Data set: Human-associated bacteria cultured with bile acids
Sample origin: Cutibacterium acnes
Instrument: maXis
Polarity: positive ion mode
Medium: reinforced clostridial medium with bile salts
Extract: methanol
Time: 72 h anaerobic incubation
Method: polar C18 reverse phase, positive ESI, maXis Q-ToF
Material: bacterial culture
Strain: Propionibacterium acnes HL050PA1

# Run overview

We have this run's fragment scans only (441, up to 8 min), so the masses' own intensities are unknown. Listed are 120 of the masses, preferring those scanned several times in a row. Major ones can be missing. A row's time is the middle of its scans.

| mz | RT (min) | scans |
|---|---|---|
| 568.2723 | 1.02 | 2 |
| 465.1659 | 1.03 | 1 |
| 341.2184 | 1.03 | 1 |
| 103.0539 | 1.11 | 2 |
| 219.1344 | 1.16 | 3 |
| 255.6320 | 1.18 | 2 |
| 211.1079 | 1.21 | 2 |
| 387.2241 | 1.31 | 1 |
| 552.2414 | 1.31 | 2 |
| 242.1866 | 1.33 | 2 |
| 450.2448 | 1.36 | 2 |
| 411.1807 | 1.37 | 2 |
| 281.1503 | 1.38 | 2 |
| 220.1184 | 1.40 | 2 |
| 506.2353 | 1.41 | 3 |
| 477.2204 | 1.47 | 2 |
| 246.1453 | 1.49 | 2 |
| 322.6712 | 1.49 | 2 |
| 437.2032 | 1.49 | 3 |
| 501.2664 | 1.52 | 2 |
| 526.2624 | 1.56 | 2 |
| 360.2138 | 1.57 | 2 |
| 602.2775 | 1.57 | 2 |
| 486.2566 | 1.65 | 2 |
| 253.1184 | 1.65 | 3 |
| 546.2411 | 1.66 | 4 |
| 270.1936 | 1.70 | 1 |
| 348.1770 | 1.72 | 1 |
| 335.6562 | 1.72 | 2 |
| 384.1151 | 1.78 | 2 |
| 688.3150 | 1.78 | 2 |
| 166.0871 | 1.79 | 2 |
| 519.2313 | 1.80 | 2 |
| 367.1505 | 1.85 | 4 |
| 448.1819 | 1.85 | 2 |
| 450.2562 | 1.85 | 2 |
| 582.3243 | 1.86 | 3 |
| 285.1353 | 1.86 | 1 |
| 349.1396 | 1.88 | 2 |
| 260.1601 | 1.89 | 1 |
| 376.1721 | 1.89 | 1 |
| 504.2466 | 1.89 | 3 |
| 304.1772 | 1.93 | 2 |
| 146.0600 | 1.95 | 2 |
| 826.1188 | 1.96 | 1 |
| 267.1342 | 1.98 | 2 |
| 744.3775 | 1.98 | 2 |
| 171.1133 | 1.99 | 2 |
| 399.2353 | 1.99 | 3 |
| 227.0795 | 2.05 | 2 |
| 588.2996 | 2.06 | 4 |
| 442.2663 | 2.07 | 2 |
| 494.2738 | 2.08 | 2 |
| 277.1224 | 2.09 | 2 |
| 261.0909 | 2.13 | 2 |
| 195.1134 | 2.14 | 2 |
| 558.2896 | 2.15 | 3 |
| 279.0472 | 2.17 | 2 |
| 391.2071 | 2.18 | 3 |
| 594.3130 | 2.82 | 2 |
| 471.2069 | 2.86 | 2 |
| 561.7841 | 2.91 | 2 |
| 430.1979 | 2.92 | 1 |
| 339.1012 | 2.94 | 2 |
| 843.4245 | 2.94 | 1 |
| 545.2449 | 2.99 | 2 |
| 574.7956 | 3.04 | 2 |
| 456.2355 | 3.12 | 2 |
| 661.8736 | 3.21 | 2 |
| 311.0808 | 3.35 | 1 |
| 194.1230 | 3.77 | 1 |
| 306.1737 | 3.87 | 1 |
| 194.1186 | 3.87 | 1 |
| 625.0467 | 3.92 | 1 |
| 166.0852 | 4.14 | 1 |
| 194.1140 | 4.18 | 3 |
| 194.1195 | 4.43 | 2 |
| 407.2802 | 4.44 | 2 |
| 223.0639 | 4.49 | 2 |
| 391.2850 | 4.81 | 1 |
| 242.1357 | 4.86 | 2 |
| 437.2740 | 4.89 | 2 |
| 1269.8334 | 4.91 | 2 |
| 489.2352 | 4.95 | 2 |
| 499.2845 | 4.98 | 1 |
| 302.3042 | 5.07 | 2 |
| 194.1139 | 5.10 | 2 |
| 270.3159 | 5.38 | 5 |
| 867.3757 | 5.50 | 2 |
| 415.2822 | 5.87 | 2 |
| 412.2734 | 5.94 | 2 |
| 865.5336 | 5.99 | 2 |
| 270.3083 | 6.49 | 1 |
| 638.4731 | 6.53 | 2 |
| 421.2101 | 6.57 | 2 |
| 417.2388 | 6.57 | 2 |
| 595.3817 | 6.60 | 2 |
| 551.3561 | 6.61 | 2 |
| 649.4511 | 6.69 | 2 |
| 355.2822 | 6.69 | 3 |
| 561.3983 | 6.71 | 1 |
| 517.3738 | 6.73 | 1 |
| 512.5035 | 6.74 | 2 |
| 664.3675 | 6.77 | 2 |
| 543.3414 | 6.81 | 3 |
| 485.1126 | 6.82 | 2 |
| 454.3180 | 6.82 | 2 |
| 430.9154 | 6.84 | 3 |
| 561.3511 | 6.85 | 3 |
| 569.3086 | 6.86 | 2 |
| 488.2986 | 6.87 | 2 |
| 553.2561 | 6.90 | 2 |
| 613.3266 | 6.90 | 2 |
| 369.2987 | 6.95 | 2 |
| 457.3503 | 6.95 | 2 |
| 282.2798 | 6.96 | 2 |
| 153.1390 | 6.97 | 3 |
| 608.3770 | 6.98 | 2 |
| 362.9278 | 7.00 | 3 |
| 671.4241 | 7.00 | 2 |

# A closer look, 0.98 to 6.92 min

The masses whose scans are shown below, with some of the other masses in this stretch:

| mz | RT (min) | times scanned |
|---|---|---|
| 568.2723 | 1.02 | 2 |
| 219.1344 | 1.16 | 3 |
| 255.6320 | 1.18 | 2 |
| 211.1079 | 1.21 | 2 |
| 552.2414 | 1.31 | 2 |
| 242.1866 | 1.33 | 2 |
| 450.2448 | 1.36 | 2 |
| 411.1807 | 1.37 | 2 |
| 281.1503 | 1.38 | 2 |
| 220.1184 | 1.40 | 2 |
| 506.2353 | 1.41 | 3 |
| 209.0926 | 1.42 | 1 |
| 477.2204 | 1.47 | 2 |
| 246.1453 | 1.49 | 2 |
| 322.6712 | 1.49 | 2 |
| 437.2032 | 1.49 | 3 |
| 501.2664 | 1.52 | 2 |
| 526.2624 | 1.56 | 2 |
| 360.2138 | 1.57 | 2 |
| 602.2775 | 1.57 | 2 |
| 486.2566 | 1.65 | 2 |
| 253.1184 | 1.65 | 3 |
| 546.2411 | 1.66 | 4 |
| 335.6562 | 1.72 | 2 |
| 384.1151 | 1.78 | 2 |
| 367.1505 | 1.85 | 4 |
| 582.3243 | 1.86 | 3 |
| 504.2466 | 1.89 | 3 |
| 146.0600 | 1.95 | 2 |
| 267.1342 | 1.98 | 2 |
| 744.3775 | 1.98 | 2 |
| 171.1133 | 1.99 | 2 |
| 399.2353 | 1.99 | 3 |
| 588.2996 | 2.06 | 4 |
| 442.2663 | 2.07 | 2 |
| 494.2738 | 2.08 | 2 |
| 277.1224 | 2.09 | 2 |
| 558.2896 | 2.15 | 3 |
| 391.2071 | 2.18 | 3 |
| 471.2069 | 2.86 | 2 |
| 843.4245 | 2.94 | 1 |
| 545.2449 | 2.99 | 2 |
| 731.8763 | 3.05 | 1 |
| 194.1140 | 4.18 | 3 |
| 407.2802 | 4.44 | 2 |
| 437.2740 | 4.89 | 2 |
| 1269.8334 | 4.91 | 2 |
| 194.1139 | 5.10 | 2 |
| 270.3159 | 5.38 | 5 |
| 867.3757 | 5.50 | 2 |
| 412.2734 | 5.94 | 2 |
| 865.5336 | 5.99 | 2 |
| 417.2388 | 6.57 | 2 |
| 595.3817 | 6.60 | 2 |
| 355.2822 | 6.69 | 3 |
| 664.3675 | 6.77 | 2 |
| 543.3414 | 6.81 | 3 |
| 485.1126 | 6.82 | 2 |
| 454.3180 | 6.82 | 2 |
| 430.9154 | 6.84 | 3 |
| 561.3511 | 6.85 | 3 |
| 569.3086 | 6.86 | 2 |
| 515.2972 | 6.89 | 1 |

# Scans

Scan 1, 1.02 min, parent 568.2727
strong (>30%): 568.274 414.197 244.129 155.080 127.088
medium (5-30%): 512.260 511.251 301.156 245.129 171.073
C24H38N7O9+; most likely C24H37N7O9 as [M+H]+. No structure assigned. Estimated probability 0.88.
Possible structures for C24H37N7O9 [M+H]+ (probability):
  NCC(=O)N1CCCC1C(=O)N1CC(O)CC1C(=O)NCC(=O)N1CCCC1C(=O)NC(CCC(N)=O)C(=O)O (in silico) 0.11
  not listed 0.89
Assigned peaks:
  155.080 = C5H9N5O+•
  244.129 = C10H18N3O4+
  301.156 = C17H21N2O3+
  414.197 = C17H28N5O7+
  511.251 = C22H35N6O8+
  568.274 = precursor

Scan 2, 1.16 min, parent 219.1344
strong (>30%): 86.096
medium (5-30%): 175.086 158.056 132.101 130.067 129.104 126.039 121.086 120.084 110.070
C9H19N2O4+; most likely C9H18N2O4 as [M+H]+. No structure assigned. Estimated probability 0.76.
Assigned peaks:
  86.096 = C5H12N+
  121.086 = C5H13O3+

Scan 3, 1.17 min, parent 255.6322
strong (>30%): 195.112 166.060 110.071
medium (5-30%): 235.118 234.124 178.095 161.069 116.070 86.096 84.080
Unassigned.

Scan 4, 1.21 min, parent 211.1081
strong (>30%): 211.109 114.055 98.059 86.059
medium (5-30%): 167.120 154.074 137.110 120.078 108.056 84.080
C10H15N2O3+; most likely C10H14N2O3 as [M+H]+. No structure assigned. Estimated probability 0.72.
Possible structures for C10H14N2O3 [M+H]+ (probability):
  Cyclic-Pro-hyp, O=C1C2CC(O)CN2C(=O)C2CCCN12 0.22
  Cc1nc(C2CCC(C(=O)O)N2)oc1C 0.04
  O=C1C2C(O)CCN2C(=O)C2CCCN12 (in silico) 0.03
  not listed 0.71
Assigned peaks:
  86.059 = C4H8NO+
  114.055 = C5H8NO2+
  154.074 = C7H10N2O2+•
  211.109 = precursor

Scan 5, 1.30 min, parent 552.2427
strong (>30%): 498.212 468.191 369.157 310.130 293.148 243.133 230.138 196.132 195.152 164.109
Tentative composition C22H38N3O13+. A better scan would help confirm this. Estimated probability 0.68.
Assigned peaks:
  230.138 = C11H20NO4+
  243.133 = C11H19N2O4+
  293.148 = C15H21N2O4+
  310.130 = C15H20NO6+
  369.157 = C21H23NO5+•

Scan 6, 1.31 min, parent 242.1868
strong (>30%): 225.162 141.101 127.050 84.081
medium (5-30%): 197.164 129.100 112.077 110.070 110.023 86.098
Tentative composition C12H24N3O2+.

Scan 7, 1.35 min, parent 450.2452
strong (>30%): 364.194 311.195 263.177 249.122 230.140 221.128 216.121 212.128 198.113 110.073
Unknown.

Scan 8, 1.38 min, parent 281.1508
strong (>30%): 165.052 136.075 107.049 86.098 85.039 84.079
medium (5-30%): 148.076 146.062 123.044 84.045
Composition C14H21N2O4+; not identified further. A better scan would help confirm this.

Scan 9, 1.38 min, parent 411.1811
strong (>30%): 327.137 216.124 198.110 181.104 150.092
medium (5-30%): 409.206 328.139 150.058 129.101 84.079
C16H31N2O8S+; most likely C16H30N2O8S as [M+H]+. No structure assigned. A better scan would help confirm this. Estimated probability 0.74.
Possible structures for C16H30N2O8S [M+H]+ (probability):
  CSCCC(NC(=O)C(NCC(=O)C(O)C(O)C(O)CO)C(C)C)C(=O)O (in silico) 0.07
  CSCCC(NC(=O)C(NCC1(O)OCC(O)C(O)C1O)C(C)C)C(=O)O (in silico) 0.03
  not listed 0.90
Assigned peaks:
  150.058 = C5H12NO2S+
  150.092 = C9H12NO+
  181.104 = C11H17S+
  216.124 = C10H18NO4+
  327.137 = C15H23N2O4S+

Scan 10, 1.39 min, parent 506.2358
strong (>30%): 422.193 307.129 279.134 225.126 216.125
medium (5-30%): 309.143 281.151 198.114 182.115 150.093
C21H36N3O11+; most likely C21H35N3O11 as [M+H]+. No structure assigned. Estimated probability 0.73.
Possible structures for C21H35N3O11 [M+H]+ (probability):
  CC(C)C(NCC(=O)C(O)C(O)C(O)CO)C(=O)NC(CCC(=O)O)C(=O)N1CCCC1C(=O)O (in silico) 0.13
  not listed 0.87
Assigned peaks:
  198.114 = C13H14N2+•
  216.125 = C13H16N2O+•
  225.126 = C16H17O+
  279.134 = C14H19N2O4+
  281.151 = C14H21N2O4+
  309.143 = C15H21N2O5+
  422.193 = C20H28N3O7+

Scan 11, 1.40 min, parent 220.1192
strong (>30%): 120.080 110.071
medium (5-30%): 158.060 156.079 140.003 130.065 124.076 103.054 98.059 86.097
Composition C9H18NO5+; not identified further. A better scan would help confirm this. Estimated probability 0.90.
Assigned peaks:
  86.097 = C5H12N+
  98.059 = C5H8NO+
  103.054 = C8H7+
  120.080 = C8H10N+
  124.076 = C7H10NO+
  130.065 = C9H8N+

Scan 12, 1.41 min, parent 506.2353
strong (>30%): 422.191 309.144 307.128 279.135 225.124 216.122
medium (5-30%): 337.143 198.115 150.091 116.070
C21H36N3O11+; most likely C21H35N3O11 as [M+H]+. No structure assigned. Estimated probability 0.75.
Possible structures for C21H35N3O11 [M+H]+ (probability):
  CC(C)C(NCC(=O)C(O)C(O)C(O)CO)C(=O)NC(CCC(=O)O)C(=O)N1CCCC1C(=O)O (in silico) 0.13
  not listed 0.87
Assigned peaks:
  116.070 = C5H10NO2+
  150.091 = C9H12NO+
  198.115 = C13H14N2+•
  216.122 = C10H18NO4+
  225.124 = C11H17N2O3+
  279.135 = C14H19N2O4+
  309.144 = C15H21N2O5+
  422.191 = C20H28N3O7+

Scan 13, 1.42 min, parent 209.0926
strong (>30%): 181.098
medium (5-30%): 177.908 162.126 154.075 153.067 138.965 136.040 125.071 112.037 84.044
Tentative composition C10H13N2O3+. Estimated probability 0.52.
Assigned peaks:
  84.044 = C4H6NO+
  125.071 = C6H9N2O+
  136.040 = C7H6NO2+
  181.098 = C9H13N2O2+

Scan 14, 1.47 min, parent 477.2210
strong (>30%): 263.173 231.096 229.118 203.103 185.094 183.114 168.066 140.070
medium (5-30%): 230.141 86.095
C19H33N4O10+; most likely C19H32N4O10 as [M+H]+. No structure assigned. A better scan would help confirm this. Estimated probability 0.85.
Assigned peaks:
  140.070 = C7H10NO2+
  168.066 = C8H10NO3+
  183.114 = C9H15N2O2+
  185.094 = C11H11N3+•
  203.103 = C8H15N2O4+
  229.118 = C10H17N2O4+
  230.141 = C14H18N2O+•
  231.096 = C9H15N2O5+

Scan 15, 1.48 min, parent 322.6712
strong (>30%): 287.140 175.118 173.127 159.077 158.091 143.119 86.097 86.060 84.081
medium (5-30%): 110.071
Fragments with one fitting formula: 110.071 C5H8N3+, 86.097 C5H12N+, 86.060 C4H8NO+, 84.081 C5H10N+.

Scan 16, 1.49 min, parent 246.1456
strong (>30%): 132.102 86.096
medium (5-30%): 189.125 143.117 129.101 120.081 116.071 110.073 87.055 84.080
C10H20N3O4+; most likely C10H19N3O4 as [M+H]+. No structure assigned. Estimated probability 0.85.
Possible structures for C10H19N3O4 [M+H]+ (probability):
  Gly-Gly-Ile, CCC(C)C(NC(=O)CNC(=O)CN)C(=O)O 0.19
  Gly-Gly-Leu, CC(C)CC(NC(=O)CNC(=O)CN)C(=O)O 0.09
  Gly-Leu-Gly, CC(C)CC(NC(=O)CN)C(=O)NCC(=O)O 0.07
  not listed 0.65
Assigned peaks:
  84.080 = C5H10N+
  86.096 = C5H12N+
  87.055 = C3H7N2O+
  116.071 = C5H10NO2+
  120.081 = C8H10N+
  129.101 = C6H13N2O+
  132.102 = C6H14NO2+

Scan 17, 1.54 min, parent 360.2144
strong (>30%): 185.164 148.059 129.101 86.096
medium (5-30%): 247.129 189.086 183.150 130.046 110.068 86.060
Tentative composition C16H30N3O6+. Estimated probability 0.57.
Possible structures for C16H29N3O6 [M+H]+ (probability):
  Ile-Val-Glu, CCC(C)C(N)C(=O)NC(C(=O)NC(CCC(=O)O)C(=O)O)C(C)C 0.10
  Leu-Val-Glu, CC(C)CC(N)C(=O)NC(C(=O)NC(CCC(=O)O)C(=O)O)C(C)C 0.05
  not listed 0.85
Assigned peaks:
  86.060 = C4H8NO+
  86.096 = C5H12N+
  129.101 = C6H13N2O+
  183.150 = C10H19N2O+
  185.164 = C10H21N2O+
  189.086 = C7H13N2O4+
  247.129 = C10H19N2O5+

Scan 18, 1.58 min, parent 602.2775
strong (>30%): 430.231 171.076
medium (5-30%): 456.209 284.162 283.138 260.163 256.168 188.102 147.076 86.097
C24H40N7O11+; most likely C24H39N7O11 as [M+H]+. No structure assigned. A better scan would help confirm this. Estimated probability 0.90.
Assigned peaks:
  86.097 = C5H12N+
  147.076 = C5H11N2O3+
  171.076 = C7H11N2O3+
  188.102 = C7H14N3O3+
  456.209 = C19H30N5O8+

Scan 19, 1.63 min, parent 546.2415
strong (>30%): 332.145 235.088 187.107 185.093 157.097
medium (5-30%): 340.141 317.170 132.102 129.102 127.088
Tentative composition C22H36N5O11+. A better scan would help confirm this. Estimated probability 0.75.
Assigned peaks:
  129.102 = C6H13N2O+
  132.102 = C6H14NO2+
  157.097 = C7H13N2O2+
  185.093 = C8H13N2O3+
  187.107 = C8H15N2O3+
  235.088 = C15H11N2O+
  317.170 = C14H25N2O6+
  332.145 = C13H22N3O7+
  340.141 = C19H20N2O4+•

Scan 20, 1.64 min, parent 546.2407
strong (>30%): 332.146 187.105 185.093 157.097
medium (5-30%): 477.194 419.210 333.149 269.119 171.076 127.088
Tentative composition C22H36N5O11+. Estimated probability 0.56.
Assigned peaks:
  157.097 = C7H13N2O2+
  171.076 = C7H11N2O3+
  269.119 = C20H15N+•
  332.146 = C13H22N3O7+
  477.194 = C19H31N3O11+•

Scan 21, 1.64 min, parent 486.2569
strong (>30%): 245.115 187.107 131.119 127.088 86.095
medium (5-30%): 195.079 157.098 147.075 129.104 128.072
Tentative composition C21H36N5O8+. A better scan would help confirm this. Estimated probability 0.73.
Assigned peaks:
  187.107 = C8H15N2O3+
  195.079 = C12H9N3+•
  245.115 = C13H15N3O2+•

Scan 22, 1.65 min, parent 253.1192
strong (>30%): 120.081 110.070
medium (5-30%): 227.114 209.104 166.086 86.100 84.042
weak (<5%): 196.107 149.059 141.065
Tentatively Ser-phe, NC(CO)C(=O)NC(Cc1ccccc1)C(=O)O or a related isomer (C12H16N2O4, [M+H]+). Estimated probability 0.69. Likely class: Carboxylic acids and derivatives.
Possible structures for C12H16N2O4 [M+H]+ (probability):
  Ser-phe, NC(CO)C(=O)NC(Cc1ccccc1)C(=O)O 0.27
  H-Phe-Ser-OH, NC(Cc1ccccc1)C(=O)NC(CO)C(=O)O 0.05
  not listed 0.68
Assigned peaks:
  120.081 = C8H10N+
  141.065 = C6H9N2O2+
  166.086 = C9H12NO2+

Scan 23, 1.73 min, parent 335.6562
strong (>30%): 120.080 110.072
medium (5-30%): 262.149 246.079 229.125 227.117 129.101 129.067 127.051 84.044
Fragments with one fitting formula: 120.080 C8H10N+, 84.044 C4H6NO+.

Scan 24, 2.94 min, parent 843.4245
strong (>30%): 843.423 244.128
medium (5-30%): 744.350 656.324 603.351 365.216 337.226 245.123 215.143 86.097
C38H60N8NaO12+; most likely C38H60N8O12 as [M+Na]+. No structure assigned. This ion alone may not settle the call. Estimated probability 0.79.
Assigned peaks:
  86.097 = C5H12N+
  215.143 = C15H19O+
  744.350 = C33H51N7NaO11+
  843.423 = precursor

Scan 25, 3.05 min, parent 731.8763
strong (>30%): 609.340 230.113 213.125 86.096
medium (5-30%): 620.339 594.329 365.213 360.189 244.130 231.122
Fragments with one fitting formula: 86.096 C5H12N+.

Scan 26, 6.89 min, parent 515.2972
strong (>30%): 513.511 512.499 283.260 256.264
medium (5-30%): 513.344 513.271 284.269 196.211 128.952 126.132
No confident match or formula.

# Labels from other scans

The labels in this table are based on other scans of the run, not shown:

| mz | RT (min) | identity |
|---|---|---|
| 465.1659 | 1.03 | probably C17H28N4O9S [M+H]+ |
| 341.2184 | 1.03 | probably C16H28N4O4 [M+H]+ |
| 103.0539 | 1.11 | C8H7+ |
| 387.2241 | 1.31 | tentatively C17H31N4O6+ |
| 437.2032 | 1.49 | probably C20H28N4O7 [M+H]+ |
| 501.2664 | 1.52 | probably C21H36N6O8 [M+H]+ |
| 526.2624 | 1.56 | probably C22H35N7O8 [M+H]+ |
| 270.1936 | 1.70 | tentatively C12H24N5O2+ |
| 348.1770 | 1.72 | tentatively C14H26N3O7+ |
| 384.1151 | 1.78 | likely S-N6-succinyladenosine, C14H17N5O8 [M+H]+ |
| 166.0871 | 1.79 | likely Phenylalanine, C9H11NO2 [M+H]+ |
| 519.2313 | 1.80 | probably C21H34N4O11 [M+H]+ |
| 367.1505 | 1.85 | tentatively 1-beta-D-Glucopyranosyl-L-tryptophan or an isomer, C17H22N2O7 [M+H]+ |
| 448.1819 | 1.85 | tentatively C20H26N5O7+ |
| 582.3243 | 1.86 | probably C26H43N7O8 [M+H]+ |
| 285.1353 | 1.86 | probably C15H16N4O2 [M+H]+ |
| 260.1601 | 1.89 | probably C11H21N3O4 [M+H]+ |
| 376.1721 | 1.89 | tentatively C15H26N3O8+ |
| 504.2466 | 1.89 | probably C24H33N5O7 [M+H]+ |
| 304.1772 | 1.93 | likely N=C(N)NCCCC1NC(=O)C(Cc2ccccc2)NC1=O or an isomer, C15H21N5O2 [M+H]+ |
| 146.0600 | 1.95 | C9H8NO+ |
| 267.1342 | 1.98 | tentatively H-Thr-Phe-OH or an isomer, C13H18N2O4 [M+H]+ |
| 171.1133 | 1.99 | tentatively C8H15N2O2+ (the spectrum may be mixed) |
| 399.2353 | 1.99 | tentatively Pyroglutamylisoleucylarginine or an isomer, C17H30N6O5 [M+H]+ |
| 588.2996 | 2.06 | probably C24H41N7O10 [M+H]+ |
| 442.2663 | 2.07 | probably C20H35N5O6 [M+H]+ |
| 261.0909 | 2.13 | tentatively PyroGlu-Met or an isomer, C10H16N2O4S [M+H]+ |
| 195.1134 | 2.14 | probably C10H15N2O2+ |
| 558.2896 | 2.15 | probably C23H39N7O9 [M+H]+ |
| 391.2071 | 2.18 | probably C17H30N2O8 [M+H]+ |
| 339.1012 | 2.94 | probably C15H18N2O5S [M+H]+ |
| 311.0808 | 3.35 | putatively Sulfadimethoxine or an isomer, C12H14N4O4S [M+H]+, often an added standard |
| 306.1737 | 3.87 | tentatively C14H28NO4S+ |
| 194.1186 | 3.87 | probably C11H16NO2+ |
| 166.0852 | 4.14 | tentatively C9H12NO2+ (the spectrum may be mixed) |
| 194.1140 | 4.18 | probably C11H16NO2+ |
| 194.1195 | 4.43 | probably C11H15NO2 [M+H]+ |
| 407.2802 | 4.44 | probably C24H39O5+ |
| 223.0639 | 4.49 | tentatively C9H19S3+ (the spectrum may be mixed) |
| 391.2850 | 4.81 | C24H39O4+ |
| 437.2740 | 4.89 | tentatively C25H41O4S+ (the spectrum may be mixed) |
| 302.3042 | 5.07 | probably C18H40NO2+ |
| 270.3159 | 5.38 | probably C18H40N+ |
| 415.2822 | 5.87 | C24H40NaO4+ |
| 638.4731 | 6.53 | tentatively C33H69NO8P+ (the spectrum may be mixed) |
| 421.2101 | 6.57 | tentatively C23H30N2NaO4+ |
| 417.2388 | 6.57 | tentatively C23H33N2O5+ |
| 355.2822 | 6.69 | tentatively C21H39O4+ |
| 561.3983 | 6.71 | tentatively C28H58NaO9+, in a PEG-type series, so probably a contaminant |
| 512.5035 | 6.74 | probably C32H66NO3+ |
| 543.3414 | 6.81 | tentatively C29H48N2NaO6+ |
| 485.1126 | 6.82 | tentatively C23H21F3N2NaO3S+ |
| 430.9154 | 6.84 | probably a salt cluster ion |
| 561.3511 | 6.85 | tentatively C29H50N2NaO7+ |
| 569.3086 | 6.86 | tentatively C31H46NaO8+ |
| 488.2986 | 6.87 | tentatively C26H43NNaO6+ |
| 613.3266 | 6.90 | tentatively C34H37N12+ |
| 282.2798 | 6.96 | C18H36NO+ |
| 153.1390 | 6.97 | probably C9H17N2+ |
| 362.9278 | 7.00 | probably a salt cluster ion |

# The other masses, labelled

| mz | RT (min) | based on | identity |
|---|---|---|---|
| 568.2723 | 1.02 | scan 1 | probably C24H37N7O9 [M+H]+ |
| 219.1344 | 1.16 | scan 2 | probably C9H18N2O4 [M+H]+ |
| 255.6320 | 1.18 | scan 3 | no label |
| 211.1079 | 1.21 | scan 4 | probably C10H14N2O3 [M+H]+ |
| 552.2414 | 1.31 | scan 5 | tentatively C22H38N3O13+ |
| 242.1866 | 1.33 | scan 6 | tentatively C12H24N3O2+ |
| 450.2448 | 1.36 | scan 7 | no label |
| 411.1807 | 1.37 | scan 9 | probably C16H30N2O8S [M+H]+ |
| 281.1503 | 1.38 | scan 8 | probably C14H21N2O4+ |
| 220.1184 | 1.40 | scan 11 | probably C9H18NO5+ |
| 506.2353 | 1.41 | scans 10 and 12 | probably C21H35N3O11 [M+H]+ |
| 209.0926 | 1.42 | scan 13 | tentatively C10H13N2O3+ |
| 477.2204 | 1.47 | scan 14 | probably C19H32N4O10 [M+H]+ |
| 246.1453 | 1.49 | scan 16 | probably C10H19N3O4 [M+H]+ |
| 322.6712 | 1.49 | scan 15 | no label |
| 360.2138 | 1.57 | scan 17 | tentatively C16H30N3O6+ |
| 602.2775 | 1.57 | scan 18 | probably C24H39N7O11 [M+H]+ |
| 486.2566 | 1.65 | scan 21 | tentatively C21H36N5O8+ |
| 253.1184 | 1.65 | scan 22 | tentatively Ser-phe or an isomer, C12H16N2O4 [M+H]+ |
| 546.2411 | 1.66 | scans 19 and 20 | tentatively C22H36N5O11+ |
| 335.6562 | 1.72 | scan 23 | no label |
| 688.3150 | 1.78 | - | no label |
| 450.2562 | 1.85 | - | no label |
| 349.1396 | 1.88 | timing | probably [M+H-H2O]+ of the molecule that gives 367.1505 (tentatively 1-beta-D-Glucopyranosyl-L-tryptophan or an isomer) |
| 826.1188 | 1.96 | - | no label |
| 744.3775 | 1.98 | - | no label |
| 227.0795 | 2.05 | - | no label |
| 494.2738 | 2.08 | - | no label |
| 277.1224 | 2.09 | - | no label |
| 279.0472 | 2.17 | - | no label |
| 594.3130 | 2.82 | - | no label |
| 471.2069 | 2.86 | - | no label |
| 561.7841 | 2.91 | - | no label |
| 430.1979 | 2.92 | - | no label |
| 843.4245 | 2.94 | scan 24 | probably C38H60N8O12 [M+Na]+ |
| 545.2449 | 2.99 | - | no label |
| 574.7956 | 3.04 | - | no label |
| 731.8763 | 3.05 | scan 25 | no label |
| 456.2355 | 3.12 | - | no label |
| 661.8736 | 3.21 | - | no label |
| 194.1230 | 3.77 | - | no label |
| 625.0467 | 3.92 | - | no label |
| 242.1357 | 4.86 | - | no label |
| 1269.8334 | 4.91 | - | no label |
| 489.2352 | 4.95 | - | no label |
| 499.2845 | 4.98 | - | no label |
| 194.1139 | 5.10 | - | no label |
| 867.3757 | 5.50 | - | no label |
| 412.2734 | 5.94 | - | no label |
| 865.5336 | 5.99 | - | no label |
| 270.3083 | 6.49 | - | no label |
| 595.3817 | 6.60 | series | likely an ethoxylated polymer, in a series 44.026 Da apart in neutral mass |
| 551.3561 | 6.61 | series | likely an ethoxylated polymer, in a series 44.026 Da apart in neutral mass |
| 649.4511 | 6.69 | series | likely an ethoxylated polymer, in a series 44.026 Da apart in neutral mass |
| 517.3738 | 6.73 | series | likely an ethoxylated polymer, in a series 44.026 Da apart in neutral mass |
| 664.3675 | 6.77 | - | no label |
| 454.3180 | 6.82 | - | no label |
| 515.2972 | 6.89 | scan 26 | no label |
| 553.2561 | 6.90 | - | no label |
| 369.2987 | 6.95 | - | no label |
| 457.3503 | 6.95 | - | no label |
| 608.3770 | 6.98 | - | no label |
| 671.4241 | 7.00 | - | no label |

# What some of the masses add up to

- At 1.85 min, 2 masses probably come from one molecule, tentatively 1-beta-D-Glucopyranosyl-L-tryptophan or an isomer (C17H22N2O7): 367.1505 [M+H]+ and 349.1396 [M+H-H2O]+.